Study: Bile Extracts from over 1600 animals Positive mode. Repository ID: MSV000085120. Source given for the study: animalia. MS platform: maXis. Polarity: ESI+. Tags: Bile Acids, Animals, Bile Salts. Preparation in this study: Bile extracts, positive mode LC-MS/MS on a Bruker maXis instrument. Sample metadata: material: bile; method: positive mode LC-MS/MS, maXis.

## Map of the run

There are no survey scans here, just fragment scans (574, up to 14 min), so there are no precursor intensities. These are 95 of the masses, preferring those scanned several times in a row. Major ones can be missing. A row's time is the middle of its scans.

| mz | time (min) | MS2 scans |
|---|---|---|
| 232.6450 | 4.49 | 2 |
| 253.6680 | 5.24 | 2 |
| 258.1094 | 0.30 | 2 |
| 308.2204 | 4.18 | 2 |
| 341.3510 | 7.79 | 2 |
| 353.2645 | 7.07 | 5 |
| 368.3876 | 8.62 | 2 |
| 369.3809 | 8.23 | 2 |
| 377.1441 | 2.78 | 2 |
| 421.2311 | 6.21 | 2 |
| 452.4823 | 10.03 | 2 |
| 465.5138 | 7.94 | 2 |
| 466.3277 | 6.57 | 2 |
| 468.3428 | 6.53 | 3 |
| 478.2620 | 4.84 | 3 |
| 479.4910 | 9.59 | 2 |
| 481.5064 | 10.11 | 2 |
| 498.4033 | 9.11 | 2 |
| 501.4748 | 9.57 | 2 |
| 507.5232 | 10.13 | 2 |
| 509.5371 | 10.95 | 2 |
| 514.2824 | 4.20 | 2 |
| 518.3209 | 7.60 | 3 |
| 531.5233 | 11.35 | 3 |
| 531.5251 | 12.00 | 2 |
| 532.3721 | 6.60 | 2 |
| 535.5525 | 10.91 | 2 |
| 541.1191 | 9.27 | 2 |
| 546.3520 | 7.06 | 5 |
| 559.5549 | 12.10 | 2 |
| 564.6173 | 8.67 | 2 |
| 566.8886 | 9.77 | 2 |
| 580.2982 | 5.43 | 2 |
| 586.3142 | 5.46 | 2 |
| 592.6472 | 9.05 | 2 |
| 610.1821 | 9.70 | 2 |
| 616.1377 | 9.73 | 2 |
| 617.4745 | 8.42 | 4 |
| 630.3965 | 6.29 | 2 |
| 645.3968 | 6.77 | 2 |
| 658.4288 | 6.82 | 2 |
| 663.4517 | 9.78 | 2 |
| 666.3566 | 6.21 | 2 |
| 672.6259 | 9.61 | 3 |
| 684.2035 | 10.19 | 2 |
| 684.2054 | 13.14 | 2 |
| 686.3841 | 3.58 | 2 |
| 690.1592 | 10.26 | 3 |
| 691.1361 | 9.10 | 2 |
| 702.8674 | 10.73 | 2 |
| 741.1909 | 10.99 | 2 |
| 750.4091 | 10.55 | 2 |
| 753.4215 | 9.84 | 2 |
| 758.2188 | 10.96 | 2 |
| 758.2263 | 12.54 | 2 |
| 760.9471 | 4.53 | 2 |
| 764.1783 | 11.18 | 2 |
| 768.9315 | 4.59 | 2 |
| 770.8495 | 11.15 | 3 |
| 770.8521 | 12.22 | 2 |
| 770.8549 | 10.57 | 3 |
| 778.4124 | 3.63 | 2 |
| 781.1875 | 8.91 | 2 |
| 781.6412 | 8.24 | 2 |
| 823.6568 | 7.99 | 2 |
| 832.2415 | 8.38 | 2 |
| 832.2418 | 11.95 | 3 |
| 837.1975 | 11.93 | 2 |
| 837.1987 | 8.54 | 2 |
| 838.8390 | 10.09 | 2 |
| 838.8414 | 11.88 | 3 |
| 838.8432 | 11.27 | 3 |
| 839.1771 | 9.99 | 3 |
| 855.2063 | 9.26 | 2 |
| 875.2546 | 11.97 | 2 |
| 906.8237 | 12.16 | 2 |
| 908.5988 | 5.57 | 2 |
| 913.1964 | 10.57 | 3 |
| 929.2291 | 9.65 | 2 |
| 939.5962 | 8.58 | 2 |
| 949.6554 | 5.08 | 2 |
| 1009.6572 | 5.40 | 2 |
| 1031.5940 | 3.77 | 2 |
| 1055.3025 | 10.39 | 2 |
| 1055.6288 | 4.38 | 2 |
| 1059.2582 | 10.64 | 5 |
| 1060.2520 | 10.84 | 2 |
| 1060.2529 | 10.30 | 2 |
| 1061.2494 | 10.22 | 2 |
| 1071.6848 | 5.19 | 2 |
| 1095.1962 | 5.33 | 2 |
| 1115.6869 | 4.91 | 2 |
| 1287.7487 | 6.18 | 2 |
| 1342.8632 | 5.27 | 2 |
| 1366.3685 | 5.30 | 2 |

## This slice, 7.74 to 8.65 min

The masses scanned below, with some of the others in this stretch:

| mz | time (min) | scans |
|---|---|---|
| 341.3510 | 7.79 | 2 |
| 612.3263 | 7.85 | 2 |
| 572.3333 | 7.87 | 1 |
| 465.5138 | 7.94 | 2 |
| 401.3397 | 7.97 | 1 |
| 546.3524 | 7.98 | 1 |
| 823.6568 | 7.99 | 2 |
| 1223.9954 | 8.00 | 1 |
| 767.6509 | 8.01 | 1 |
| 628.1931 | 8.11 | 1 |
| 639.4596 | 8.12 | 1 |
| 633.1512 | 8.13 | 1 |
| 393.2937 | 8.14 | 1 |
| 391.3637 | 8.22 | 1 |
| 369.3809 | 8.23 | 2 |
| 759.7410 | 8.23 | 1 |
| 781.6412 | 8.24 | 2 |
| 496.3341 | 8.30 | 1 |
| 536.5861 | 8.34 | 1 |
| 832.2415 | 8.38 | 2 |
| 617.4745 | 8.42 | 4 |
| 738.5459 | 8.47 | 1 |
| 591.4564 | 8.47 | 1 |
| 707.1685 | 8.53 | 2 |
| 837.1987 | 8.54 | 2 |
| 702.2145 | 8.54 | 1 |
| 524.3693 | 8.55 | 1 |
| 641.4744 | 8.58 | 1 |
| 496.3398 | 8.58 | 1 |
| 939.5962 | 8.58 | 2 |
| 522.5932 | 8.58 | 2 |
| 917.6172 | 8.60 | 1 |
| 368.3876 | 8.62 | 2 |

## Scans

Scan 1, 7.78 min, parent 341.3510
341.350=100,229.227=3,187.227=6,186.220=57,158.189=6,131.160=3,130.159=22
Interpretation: Likely 1-dodecyl-3-octylurea, CCCCCCCCCCCCNC(=O)NCCCCCCCC or a close isomer (C21H44N2O, [M+H]+). Class: Organic carbonic acids and derivatives.
Peak assignments: 130.159 = C8H20N+ | 158.189 = C10H24N+ (C11H21NO lost) | 186.220 = C12H28N+ (C9H17NO lost) | 229.227 = C13H29N2O+ (C8H16 lost) | 341.350 = C21H45N2O+ (precursor)

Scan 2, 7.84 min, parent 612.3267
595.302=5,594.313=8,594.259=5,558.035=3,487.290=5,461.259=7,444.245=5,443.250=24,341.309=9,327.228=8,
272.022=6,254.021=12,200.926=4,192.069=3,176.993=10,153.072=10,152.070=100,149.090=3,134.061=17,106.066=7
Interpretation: Level 4: C32H40F3N7O2 | [M+H]+.
Peak assignments: 106.066 = C4H9FNO+ | 134.061 = C5H9FNO2+ | 152.070 = C8H10NO2+ | 594.313 = C32H39F3N7O+ (H2O lost) | 595.302 = C32H38F3N6O2+ (NH3 lost)

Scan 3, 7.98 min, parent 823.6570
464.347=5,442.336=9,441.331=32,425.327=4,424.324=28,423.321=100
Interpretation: Composition C54H88NaO4+; not identified further. Class: Steroids and steroid derivatives.

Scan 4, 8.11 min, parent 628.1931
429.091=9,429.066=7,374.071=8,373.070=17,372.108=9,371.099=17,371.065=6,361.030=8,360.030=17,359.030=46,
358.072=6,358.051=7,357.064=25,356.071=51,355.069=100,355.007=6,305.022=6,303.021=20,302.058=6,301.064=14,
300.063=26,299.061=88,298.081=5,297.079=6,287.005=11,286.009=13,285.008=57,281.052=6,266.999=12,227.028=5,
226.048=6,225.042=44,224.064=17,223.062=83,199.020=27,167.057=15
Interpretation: Likely siloxane background ion.

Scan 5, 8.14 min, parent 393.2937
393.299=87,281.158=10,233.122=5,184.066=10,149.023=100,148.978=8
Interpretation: Tentative composition C22H42NaO4+. This scan alone may not settle the call.

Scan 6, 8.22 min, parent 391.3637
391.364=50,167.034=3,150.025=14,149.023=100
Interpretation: Composition C23H48N2NaO+; not identified further. Another ion of the same compound would help confirm this.

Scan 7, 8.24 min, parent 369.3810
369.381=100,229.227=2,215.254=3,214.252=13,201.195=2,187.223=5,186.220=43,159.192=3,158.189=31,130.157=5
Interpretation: C23H49N2O+; most likely C23H48N2O as [M+H]+. No structure assigned. Class: Organic carbonic acids and derivatives.
Structure candidates for C23H48N2O [M+H]+, most likely first: 0.44 1-decyl-3-dodecylurea, CCCCCCCCCCCCNC(=O)NCCCCCCCCCC | 0.24 1-octyl-3-tetradecylurea, CCCCCCCCCCCCCCNC(=O)NCCCCCCCC | 0.32 other
Peak assignments: 158.189 = C10H24N+ | 186.220 = C12H28N+ (C11H21NO lost) | 201.195 = C11H25N2O+ (C12H24 lost) | 214.252 = C14H32N+ (C9H17NO lost) | 369.381 = C23H49N2O+ (precursor)

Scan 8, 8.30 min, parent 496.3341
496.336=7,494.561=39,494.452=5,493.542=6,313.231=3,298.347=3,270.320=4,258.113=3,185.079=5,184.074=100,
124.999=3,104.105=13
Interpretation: Tentative composition C24H51NO7P+.
Peak assignments: 104.105 = C5H14NO+ | 496.336 = C24H51NO7P+ (precursor)

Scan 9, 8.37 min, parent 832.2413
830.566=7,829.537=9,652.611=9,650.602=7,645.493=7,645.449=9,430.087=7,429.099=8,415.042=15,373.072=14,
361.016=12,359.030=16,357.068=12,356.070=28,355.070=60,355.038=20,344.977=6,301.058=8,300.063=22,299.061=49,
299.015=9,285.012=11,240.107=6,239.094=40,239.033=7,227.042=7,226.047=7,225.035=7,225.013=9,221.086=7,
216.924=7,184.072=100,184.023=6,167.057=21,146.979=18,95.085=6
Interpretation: Likely siloxane background ion. This scan alone may not settle the call.

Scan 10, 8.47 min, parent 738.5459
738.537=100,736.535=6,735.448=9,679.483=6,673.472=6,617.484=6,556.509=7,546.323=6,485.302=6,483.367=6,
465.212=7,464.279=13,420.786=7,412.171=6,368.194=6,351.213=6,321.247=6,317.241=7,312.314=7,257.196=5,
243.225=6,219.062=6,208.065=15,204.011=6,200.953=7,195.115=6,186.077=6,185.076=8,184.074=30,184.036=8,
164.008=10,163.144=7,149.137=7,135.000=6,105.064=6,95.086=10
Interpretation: Tentative composition C42H77NO7P+. This scan alone may not settle the call.

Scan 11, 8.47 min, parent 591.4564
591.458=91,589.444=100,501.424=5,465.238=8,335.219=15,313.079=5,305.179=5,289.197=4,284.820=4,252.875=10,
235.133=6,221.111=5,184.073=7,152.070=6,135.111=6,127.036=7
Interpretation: Tentative composition C36H63O6+. This scan alone may not settle the call.

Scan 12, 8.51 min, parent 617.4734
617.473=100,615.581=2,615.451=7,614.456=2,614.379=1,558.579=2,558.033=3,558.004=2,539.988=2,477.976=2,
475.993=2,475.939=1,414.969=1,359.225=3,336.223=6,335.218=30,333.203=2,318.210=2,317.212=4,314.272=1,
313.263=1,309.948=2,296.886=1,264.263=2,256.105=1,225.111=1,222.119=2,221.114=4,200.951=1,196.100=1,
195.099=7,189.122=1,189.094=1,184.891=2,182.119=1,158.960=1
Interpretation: C36H66NaO6+; most likely C36H66O6 as [M+Na]+. No structure assigned. Class: Fatty Acyls. This scan alone may not settle the call.
Peak assignments: 317.212 = C20H29O3+ | 617.473 = C36H66NaO6+ (precursor)

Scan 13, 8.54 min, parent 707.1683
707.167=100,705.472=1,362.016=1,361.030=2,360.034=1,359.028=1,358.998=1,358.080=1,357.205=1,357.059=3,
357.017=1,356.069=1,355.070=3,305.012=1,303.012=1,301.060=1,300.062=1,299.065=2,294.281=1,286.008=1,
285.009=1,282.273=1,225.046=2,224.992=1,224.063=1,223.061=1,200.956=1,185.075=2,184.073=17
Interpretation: Likely siloxane background ion. This scan alone may not settle the call.

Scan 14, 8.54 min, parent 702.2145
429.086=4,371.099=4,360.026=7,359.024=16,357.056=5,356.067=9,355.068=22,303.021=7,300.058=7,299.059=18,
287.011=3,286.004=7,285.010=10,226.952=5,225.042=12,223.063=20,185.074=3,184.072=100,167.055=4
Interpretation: Likely siloxane background ion.

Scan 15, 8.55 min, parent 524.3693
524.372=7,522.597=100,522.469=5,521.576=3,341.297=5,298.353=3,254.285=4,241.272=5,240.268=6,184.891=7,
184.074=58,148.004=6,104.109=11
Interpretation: Composition C26H55NO7P+; not identified further. This scan alone may not settle the call. Some main peaks are unassigned, so the spectrum may be mixed.

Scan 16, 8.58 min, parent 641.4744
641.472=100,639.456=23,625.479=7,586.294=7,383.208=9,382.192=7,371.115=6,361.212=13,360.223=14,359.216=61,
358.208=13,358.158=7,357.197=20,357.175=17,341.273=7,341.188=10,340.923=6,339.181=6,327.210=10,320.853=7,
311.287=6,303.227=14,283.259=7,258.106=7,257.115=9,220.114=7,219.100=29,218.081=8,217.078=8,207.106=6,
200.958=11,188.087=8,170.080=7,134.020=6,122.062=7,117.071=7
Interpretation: Tentative composition C40H65O6+. This scan alone may not settle the call.

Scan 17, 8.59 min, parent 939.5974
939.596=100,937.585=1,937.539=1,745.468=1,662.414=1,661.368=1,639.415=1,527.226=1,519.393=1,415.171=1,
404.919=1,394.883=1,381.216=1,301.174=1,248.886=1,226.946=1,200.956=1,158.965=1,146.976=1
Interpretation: Tentative composition C51H88O13P+. This scan alone may not settle the call.

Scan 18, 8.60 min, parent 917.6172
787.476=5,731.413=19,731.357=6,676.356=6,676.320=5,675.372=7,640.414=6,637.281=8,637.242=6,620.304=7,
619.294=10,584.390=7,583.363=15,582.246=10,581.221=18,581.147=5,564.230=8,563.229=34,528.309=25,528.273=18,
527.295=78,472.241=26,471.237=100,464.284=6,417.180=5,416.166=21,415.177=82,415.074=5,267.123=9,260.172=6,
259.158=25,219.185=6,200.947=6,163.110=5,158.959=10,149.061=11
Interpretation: Tentative composition C56H85O10+.
Structure candidates for C56H84O10 [M+H]+, most likely first: 0.47 CC(C)(C)c1cc(CCC(=O)OCC(CO)(COC(=O)CCc2cc(C(C)(C)C)c(O)c(C(C)(C)C)c2)COC(=O)CCc2cc(C(C)(C)C)c(O)c(C(C)(C)C)c2)cc(C(C)(C)C)c1O | 0.53 other
Peak assignments: 163.110 = C11H15O+ | 267.123 = C14H19O5+ | 415.177 = C23H27O7+ | 471.237 = C27H35O7+ | 527.295 = C31H43O7+ | 563.229 = C32H35O9+ | 583.363 = C35H51O7+ | 731.413 = C44H59O9+ (C12H26O lost) | 787.476 = C48H67O9+ (C8H18O lost)

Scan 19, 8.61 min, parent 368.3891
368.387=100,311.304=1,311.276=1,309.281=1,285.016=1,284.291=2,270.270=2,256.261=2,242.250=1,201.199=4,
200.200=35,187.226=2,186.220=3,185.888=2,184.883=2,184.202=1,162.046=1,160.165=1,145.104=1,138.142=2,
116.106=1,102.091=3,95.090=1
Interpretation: C24H50NO+; most likely C24H49NO as [M+H]+. No structure assigned. This scan alone may not settle the call.
Structure candidates for C24H49NO [M+H]+, most likely first: 0.38 N-dodecyldodecanamide, CCCCCCCCCCCCNC(=O)CCCCCCCCCCC | 0.07 N-octylhexadecanamide, CCCCCCCCCCCCCCCC(=O)NCCCCCCCC | 0.55 other
Peak assignments: 102.091 = C5H12NO+ | 116.106 = C6H14NO+ | 186.220 = C12H28N+ (C12H22O lost) | 200.200 = C12H26NO+ (C12H24 lost) | 256.261 = C16H34NO+ (C8H16 lost) | 284.291 = C18H38NO+ (C6H12 lost) | 368.387 = C24H50NO+ (precursor)

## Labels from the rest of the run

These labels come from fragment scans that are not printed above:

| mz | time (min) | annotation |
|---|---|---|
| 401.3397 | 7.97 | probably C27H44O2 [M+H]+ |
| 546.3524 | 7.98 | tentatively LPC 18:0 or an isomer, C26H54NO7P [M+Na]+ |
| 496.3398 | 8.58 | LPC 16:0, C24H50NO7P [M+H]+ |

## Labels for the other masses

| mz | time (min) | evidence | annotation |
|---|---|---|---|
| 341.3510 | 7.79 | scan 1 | likely 1-dodecyl-3-octylurea or an isomer, C21H44N2O [M+H]+, usually a lab contaminant |
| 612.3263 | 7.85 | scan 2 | probably C32H40F3N7O2 [M+H]+ |
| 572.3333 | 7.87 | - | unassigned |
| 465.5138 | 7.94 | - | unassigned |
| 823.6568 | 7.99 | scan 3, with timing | probably [2M+Na]+ of the molecule that gives 401.3397 (C27H44O2) |
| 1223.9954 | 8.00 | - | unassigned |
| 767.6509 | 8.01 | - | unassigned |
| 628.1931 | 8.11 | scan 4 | probably a siloxane background ion |
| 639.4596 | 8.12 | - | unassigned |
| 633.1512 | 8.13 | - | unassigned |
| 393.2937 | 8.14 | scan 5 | tentatively C22H42NaO4+ |
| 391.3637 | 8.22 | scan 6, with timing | probably [M+Na]+ of the molecule that gives 369.3809 (C23H48N2O) |
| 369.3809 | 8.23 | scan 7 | probably C23H48N2O [M+H]+ |
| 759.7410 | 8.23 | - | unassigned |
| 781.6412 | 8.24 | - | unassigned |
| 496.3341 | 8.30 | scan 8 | tentatively C24H51NO7P+ |
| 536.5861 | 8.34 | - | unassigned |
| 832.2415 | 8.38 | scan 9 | probably a siloxane background ion |
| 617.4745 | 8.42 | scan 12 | probably C36H66O6 [M+Na]+ |
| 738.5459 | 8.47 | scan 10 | tentatively C42H77NO7P+ |
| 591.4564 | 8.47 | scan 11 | tentatively C36H63O6+ |
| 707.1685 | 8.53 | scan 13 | probably a siloxane background ion |
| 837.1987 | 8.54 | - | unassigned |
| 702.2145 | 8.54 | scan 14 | probably a siloxane background ion |
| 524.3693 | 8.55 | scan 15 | probably C26H55NO7P+ (the spectrum may be mixed) |
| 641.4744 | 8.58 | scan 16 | tentatively C40H65O6+ |
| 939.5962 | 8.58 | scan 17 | tentatively C51H88O13P+ |
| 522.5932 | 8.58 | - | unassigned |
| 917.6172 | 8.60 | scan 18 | tentatively C56H85O10+ |
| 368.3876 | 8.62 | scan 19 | probably C24H49NO [M+H]+ |

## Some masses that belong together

- At 7.97 min, 2 masses probably come from one molecule, C27H44O2: 401.3397 [M+H]+ and 823.6568 [2M+Na]+.
- At 8.23 min, 2 masses probably come from one molecule, C23H48N2O: 369.3809 [M+H]+ and 391.3637 [M+Na]+.